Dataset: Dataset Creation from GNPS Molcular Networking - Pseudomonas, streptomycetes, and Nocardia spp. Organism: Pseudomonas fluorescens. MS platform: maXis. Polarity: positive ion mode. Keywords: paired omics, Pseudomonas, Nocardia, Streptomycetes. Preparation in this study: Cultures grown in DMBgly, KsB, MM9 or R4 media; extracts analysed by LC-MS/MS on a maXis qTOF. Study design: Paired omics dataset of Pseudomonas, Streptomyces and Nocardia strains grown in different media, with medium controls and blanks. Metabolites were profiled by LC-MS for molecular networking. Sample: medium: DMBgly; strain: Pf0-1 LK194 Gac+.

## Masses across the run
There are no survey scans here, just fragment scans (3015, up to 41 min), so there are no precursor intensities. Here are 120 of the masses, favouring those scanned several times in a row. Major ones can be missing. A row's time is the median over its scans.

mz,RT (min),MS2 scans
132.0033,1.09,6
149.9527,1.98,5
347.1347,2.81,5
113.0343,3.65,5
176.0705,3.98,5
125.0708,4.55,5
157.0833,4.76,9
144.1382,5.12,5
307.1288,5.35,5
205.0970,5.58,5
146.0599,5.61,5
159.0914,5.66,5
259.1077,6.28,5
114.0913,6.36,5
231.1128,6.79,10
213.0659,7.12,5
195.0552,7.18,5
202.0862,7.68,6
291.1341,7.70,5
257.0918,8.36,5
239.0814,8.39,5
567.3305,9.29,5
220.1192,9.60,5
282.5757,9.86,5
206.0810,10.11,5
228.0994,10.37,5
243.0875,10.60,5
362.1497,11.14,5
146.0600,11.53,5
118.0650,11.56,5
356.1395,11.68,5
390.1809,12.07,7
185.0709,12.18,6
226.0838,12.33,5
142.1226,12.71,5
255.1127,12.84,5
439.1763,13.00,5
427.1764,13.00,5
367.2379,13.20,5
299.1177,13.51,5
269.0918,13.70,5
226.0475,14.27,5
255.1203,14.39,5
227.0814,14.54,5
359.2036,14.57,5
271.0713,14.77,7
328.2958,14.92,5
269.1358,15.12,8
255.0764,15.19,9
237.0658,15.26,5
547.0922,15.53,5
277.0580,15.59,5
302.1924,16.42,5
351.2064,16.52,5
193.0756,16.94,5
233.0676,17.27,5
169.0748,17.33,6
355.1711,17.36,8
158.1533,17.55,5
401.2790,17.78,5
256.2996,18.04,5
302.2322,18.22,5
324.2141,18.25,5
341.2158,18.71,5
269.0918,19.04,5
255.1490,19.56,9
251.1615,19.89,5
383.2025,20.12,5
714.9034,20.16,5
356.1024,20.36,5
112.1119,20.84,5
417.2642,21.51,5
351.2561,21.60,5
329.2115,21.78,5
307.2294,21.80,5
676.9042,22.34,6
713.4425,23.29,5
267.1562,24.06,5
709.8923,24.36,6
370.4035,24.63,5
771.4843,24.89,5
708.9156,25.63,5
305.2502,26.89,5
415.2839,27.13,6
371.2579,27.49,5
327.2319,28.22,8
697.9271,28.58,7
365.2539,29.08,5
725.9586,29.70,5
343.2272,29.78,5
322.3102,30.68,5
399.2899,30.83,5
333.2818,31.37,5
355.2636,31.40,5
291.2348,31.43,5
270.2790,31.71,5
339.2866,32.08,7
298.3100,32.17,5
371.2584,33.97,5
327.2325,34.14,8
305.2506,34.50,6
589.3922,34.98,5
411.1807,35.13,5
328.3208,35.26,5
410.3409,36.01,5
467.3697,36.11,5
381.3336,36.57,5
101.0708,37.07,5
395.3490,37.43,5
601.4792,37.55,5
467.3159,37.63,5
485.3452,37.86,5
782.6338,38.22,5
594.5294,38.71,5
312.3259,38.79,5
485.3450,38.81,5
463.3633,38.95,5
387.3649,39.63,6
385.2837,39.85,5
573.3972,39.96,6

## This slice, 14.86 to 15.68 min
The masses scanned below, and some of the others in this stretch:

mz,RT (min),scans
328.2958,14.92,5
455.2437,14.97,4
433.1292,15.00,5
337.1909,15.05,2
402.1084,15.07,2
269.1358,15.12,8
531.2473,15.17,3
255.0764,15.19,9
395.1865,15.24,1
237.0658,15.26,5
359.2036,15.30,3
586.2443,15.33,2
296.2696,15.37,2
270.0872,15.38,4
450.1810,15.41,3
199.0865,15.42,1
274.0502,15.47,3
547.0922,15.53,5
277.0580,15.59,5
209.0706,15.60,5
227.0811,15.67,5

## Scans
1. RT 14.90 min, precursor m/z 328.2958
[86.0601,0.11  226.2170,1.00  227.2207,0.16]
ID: C18H38N3O2+; most likely C18H37N3O2 as [M+H]+. No structure assigned. (p = 0.89).
Possible structures for C18H37N3O2 [M+H]+ (probability): CCCCCCCCCCCC(=O)NCCNCCNC(C)=O (in silico) 20%; none of these 80%
Annotated peaks: 86.0601 C4H8NO+; 226.2170 C14H28NO+

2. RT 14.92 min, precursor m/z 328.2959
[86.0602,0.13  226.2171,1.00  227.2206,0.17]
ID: C18H38N3O2+; most likely C18H37N3O2 as [M+H]+. No structure assigned. (p = 0.89).
Possible structures for C18H37N3O2 [M+H]+ (probability): CCCCCCCCCCCC(=O)NCCNCCNC(C)=O (in silico) 20%; none of these 80%
Annotated peaks: 86.0602 C4H8NO+; 226.2171 C14H28NO+

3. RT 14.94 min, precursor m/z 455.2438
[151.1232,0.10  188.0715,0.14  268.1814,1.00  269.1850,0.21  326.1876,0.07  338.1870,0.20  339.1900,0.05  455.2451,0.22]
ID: Tentative composition C28H31N4O2+. (p = 0.58).
Annotated peaks: 151.1232 C9H15N2+; 188.0715 C11H10NO2+; 268.1814 C17H22N3+; 326.1876 C19H24N3O2+; 338.1870 C20H24N3O2+; 455.2451 C28H31N4O2+ precursor

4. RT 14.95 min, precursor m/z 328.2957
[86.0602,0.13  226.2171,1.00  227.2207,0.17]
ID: C18H38N3O2+; most likely C18H37N3O2 as [M+H]+. No structure assigned. (p = 0.89).
Possible structures for C18H37N3O2 [M+H]+ (probability): CCCCCCCCCCCC(=O)NCCNCCNC(C)=O (in silico) 20%; none of these 80%
Annotated peaks: 86.0602 C4H8NO+; 226.2171 C14H28NO+

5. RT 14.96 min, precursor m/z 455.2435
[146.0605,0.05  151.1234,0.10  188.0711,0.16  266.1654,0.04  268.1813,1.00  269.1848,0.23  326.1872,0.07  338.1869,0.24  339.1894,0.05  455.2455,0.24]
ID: Tentative composition C28H31N4O2+. (p = 0.58).
Annotated peaks: 146.0605 C9H8NO+; 151.1234 C9H15N2+; 188.0711 C11H10NO2+; 268.1813 C17H22N3+; 326.1872 C19H24N3O2+; 338.1869 C20H24N3O2+; 455.2455 C28H31N4O2+ precursor

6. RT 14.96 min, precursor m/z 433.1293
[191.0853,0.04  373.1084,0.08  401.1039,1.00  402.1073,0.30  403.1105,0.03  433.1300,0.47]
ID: Precursor loses CH4O to 401.1039. Candidate ion formulas, none certain: C26H17N4O3+, score 0.13.

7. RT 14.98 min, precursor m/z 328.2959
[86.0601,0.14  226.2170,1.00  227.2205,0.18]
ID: C18H38N3O2+; most likely C18H37N3O2 as [M+H]+. No structure assigned. (p = 0.89).
Possible structures for C18H37N3O2 [M+H]+ (probability): CCCCCCCCCCCC(=O)NCCNCCNC(C)=O (in silico) 20%; none of these 80%
Annotated peaks: 86.0601 C4H8NO+; 226.2170 C14H28NO+

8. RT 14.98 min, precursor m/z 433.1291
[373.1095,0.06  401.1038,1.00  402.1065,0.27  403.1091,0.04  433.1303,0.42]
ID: Precursor loses CH4O to 401.1038. Candidate ion formulas, none certain: C26H17N4O3+, score 0.10.

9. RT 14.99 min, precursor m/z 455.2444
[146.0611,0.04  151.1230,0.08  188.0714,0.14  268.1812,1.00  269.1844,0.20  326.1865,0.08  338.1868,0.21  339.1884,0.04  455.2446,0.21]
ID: Tentative composition C28H31N4O2+. (p = 0.58).
Annotated peaks: 151.1230 C9H15N2+; 188.0714 C11H10NO2+; 268.1812 C17H22N3+; 326.1865 C19H24N3O2+; 338.1868 C20H24N3O2+; 455.2446 C28H31N4O2+ precursor

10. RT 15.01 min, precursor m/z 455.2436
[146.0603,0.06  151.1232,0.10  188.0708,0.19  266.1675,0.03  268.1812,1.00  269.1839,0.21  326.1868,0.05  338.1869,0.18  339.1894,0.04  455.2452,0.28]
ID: Tentative composition C28H31N4O2+. (p = 0.58).
Annotated peaks: 146.0603 C9H8NO+; 151.1232 C9H15N2+; 188.0708 C11H10NO2+; 268.1812 C17H22N3+; 326.1868 C19H24N3O2+; 338.1869 C20H24N3O2+; 455.2452 C28H31N4O2+ precursor

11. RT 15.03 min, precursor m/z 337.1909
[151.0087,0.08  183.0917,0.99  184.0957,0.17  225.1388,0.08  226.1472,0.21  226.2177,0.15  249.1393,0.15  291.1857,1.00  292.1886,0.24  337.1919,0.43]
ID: Composition C21H25N2O2+; not identified further. (p = 0.99).
Annotated peaks: 183.0917 C12H11N2+; 225.1388 C15H17N2+; 226.1472 C15H18N2+•; 249.1393 C17H17N2+; 291.1857 C20H23N2+; 337.1919 C21H25N2O2+ precursor

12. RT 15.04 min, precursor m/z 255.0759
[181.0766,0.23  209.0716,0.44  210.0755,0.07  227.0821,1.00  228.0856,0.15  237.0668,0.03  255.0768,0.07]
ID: C14H11N2O3+; most likely C14H10N2O3 as [M+H]+. No structure assigned. (p = 0.99).
Possible structures for C14H10N2O3 [M+H]+ (probability): 9H-Pyrido(3,4-b)indole-3-carboxylic acid, 1-acetyl-, CC(=O)c1nc(C(=O)O)cc2c1[nH]c1ccccc12 15%; O=C(O)c1cc2c([nH]c3ccccc32)c(C=CO)n1 (in silico) 10%; none of these 75%
Annotated peaks: 181.0766 C12H9N2+; 209.0716 C13H9N2O+; 227.0821 C13H11N2O2+; 255.0768 C14H11N2O3+ precursor

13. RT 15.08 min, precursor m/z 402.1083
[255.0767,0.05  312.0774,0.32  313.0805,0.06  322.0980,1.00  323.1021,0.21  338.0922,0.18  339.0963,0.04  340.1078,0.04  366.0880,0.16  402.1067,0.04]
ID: Composition C22H16N3O5+; not identified further. (p = 0.97).
Annotated peaks: 255.0767 C14H11N2O3+; 312.0774 C19H10N3O2+; 322.0980 C21H12N3O+; 338.0922 C21H12N3O2+; 366.0880 C22H12N3O3+; 402.1067 C22H16N3O5+ precursor

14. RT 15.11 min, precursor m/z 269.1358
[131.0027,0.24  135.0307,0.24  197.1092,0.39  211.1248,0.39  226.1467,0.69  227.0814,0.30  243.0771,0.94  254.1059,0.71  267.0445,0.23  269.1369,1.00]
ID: Reads as calcium adduct ion (CaC12H25N2S+). (p = 0.53)

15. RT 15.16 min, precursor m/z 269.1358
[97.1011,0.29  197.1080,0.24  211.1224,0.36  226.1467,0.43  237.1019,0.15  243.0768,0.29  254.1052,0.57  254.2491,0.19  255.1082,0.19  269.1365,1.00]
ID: Reads as calcium adduct ion (CaC12H25N2S+). (p = 0.53)

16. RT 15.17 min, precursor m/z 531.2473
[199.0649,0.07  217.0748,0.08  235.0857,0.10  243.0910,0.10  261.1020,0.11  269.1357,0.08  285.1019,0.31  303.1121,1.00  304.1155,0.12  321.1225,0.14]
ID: Candidate ion formulas, none certain: C23H39N4O8S+, score 0.10.

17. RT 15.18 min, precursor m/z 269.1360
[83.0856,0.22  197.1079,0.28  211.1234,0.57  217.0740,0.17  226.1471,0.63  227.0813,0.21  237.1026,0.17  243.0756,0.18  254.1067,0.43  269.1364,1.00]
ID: Reads as calcium adduct ion (CaC12H25N2S+). (p = 0.53)

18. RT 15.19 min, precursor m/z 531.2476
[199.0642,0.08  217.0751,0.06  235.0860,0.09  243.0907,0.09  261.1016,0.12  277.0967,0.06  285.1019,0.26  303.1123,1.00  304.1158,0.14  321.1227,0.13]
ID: Candidate ion formulas, none certain: C23H39N4O8S+, score 0.09.

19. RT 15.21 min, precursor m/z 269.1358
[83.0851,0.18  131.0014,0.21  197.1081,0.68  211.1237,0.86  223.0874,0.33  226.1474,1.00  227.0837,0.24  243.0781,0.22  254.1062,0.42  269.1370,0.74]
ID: Reads as calcium adduct ion (CaC12H25N2S+). (p = 0.53)

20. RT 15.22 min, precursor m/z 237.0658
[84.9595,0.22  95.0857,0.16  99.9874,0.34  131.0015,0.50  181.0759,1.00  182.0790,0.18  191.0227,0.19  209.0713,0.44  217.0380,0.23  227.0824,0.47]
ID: Appears at about the same time as scan 12, and together they fit one molecule, C14H10N2O3, as [M+H]+ there and [M+H-H2O]+ here. So this ion is probably C14H9N2O2+.

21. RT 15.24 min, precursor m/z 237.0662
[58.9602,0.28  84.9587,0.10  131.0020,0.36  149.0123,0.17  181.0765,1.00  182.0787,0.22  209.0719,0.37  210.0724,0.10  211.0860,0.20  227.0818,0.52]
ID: This mass peaks at the same time as that of scan 12, and together they fit one molecule, C14H10N2O3, as [M+H]+ there and [M+H-H2O]+ here. So this ion is probably C14H9N2O2+.

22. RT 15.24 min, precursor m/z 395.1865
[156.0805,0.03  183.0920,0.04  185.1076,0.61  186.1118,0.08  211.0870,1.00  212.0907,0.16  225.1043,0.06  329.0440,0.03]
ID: Tentative composition C25H23N4O+. (p = 0.66).
Annotated peaks: 183.0920 C12H11N2+; 185.1076 C12H13N2+; 211.0870 C13H11N2O+

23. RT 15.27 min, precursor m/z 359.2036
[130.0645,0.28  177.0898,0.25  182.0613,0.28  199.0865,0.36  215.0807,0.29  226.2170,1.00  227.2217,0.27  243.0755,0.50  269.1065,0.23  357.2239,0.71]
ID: Unknown.

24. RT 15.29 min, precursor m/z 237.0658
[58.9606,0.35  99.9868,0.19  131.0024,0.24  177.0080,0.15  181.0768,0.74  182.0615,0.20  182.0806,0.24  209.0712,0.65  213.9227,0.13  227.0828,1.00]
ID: This mass peaks at the same time as that of scan 12, and together they fit one molecule, C14H10N2O3, as [M+H]+ there and [M+H-H2O]+ here. So this ion is probably C14H9N2O2+.

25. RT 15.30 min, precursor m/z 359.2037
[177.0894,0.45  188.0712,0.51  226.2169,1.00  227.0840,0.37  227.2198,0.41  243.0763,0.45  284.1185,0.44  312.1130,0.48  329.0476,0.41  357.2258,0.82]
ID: No annotation.

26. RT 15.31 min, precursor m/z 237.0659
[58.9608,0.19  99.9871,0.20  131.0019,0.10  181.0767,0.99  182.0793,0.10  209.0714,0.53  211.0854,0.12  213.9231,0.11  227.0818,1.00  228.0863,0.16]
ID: This mass peaks at the same time as that of scan 12, and together they fit one molecule, C14H10N2O3, as [M+H]+ there and [M+H-H2O]+ here. So this ion is probably C14H9N2O2+.

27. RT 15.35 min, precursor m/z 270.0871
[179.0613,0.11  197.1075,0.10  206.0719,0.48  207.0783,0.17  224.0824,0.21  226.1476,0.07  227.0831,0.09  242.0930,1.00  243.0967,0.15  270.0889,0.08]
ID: C14H12N3O3+; most likely C14H11N3O3 as [M+H]+. No structure assigned. (p = 0.90).
Annotated peaks: 179.0613 C12H7N2+; 206.0719 C13H8N3+; 224.0824 C13H10N3O+; 242.0930 C13H12N3O2+; 270.0889 C14H12N3O3+ precursor

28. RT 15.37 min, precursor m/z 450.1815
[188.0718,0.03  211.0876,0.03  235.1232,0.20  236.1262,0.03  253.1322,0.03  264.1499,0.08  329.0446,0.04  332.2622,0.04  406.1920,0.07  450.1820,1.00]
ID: Precursor loses CO2 to 406.1920.

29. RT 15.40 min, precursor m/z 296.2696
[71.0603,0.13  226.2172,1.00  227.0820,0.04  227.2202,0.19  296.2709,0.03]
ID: Low-mass fragments fit 71.0603 C3H7N2+. Candidate ion formulas, none certain: C17H34N3O+, score 0.12.

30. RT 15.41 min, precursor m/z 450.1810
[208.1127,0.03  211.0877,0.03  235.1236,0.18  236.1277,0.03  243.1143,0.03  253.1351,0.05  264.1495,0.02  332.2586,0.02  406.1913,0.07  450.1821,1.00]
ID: Precursor loses CO2 to 406.1913. Candidate ion formulas, none certain: C28H24N3O3+, score 0.83. Top candidate: [M+H]+ of C28H23N3O3. If C28H24N3O3+: assigned ions: 406.1913 C27H24N3O+, 264.1495 C17H18N3+, 253.1351 C16H17N2O+, 243.1143 C14H15N2O2+, 235.1236 C16H15N2+, 211.0877 C13H11N2O+, 208.1127 C15H14N+.

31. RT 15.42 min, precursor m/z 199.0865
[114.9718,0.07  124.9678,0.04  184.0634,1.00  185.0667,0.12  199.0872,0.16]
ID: C12H11N2O+; most likely C12H10N2O as [M+H]+. No structure assigned. (p = 0.85).
Possible structures for C12H10N2O [M+H]+ (probability): Harmol, Cc1[nH]ccc2c1[nH]c1cc(=O)ccc12 10%; COc1ccc2ccc3[nH]cnc3c2c1 (in silico) 4%; Cn1cc2nccc-2c2ccc(O)cc21 (in silico) 3%; none of these 83%
Annotated peaks: 184.0634 C11H8N2O+•; 199.0872 C12H11N2O+ precursor

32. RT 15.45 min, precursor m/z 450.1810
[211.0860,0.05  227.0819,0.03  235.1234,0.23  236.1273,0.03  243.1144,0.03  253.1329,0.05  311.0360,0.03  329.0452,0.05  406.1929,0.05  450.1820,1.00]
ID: Precursor loses CO2 to 406.1929.

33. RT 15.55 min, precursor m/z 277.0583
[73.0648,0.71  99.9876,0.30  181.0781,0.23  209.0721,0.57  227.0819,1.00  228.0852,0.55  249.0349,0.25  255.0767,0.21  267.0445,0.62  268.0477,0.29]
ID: Tentative composition C14H10N2NaO3+. This ion alone may not settle the call. Some main peaks are unassigned, so the spectrum may be mixed.

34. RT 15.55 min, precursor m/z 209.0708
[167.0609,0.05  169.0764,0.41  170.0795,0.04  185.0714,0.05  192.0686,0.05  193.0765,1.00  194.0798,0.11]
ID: Composition C13H9N2O+; not identified further.

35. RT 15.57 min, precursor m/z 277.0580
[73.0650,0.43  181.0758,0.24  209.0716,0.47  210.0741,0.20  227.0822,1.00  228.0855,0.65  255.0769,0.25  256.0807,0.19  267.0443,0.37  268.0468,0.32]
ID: Composition C14H10N2NaO3+; not identified further. This ion alone may not settle the call. Some main peaks are unassigned, so the spectrum may be mixed.

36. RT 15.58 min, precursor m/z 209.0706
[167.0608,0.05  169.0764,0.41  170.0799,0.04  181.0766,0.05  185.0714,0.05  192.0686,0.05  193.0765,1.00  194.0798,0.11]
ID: Composition C13H9N2O+; not identified further.

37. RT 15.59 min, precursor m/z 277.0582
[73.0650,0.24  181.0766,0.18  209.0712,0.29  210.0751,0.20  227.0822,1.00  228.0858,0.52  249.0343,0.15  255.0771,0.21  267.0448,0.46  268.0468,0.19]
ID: Composition C14H10N2NaO3+; not identified further. This ion alone may not settle the call. Some main peaks are unassigned, so the spectrum may be mixed.

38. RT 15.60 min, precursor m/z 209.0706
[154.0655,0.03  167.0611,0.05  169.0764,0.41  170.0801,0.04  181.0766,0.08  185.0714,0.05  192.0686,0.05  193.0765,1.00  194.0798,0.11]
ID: Composition C13H9N2O+; not identified further.

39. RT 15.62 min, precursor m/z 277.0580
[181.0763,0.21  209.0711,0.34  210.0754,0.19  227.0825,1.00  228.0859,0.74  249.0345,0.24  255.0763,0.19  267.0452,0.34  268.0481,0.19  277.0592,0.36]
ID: Composition C14H10N2NaO3+; not identified further. This ion alone may not settle the call. Some main peaks are unassigned, so the spectrum may be mixed.

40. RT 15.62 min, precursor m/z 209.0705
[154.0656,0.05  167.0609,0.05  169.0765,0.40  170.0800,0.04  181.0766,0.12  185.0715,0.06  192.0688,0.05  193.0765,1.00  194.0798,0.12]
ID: Composition C13H9N2O+; not identified further.

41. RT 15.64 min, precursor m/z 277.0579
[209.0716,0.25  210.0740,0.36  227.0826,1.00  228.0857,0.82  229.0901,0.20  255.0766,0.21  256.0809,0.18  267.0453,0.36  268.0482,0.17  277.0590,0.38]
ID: Composition C14H10N2NaO3+; not identified further. This ion alone may not settle the call. Some main peaks are unassigned, so the spectrum may be mixed.

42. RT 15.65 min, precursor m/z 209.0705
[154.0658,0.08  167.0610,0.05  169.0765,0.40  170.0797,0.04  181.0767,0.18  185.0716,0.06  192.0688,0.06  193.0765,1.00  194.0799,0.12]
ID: Composition C13H9N2O+; not identified further.

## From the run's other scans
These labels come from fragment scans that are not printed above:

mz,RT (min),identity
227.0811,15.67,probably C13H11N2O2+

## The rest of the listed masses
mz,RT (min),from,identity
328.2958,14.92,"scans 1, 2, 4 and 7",probably C18H37N3O2 [M+H]+
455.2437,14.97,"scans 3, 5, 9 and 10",tentatively C28H31N4O2+
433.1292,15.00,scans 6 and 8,unknown
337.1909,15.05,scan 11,C21H25N2O2+
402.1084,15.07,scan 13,C22H16N3O5+
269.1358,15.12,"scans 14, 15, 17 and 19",probably a calcium adduct ion
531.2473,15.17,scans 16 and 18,unknown
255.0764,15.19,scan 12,probably C14H10N2O3 [M+H]+
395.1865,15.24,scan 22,tentatively C25H23N4O+
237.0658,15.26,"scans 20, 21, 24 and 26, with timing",probably [M+H-H2O]+ of the molecule that gives 255.0764 (C14H10N2O3)
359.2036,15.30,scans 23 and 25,unknown
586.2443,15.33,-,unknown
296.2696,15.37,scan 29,unknown
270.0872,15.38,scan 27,probably C14H11N3O3 [M+H]+
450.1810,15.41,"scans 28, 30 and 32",unknown
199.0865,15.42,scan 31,probably C12H10N2O [M+H]+
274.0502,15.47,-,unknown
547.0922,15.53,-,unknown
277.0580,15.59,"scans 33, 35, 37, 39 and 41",tentatively C14H10N2NaO3+ (the spectrum may be mixed)
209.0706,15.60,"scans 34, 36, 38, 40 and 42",probably C13H9N2O+

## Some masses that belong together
- At 15.19 min, 2 masses probably come from one molecule, C14H10N2O3: 255.0764 [M+H]+ and 237.0658 [M+H-H2O]+.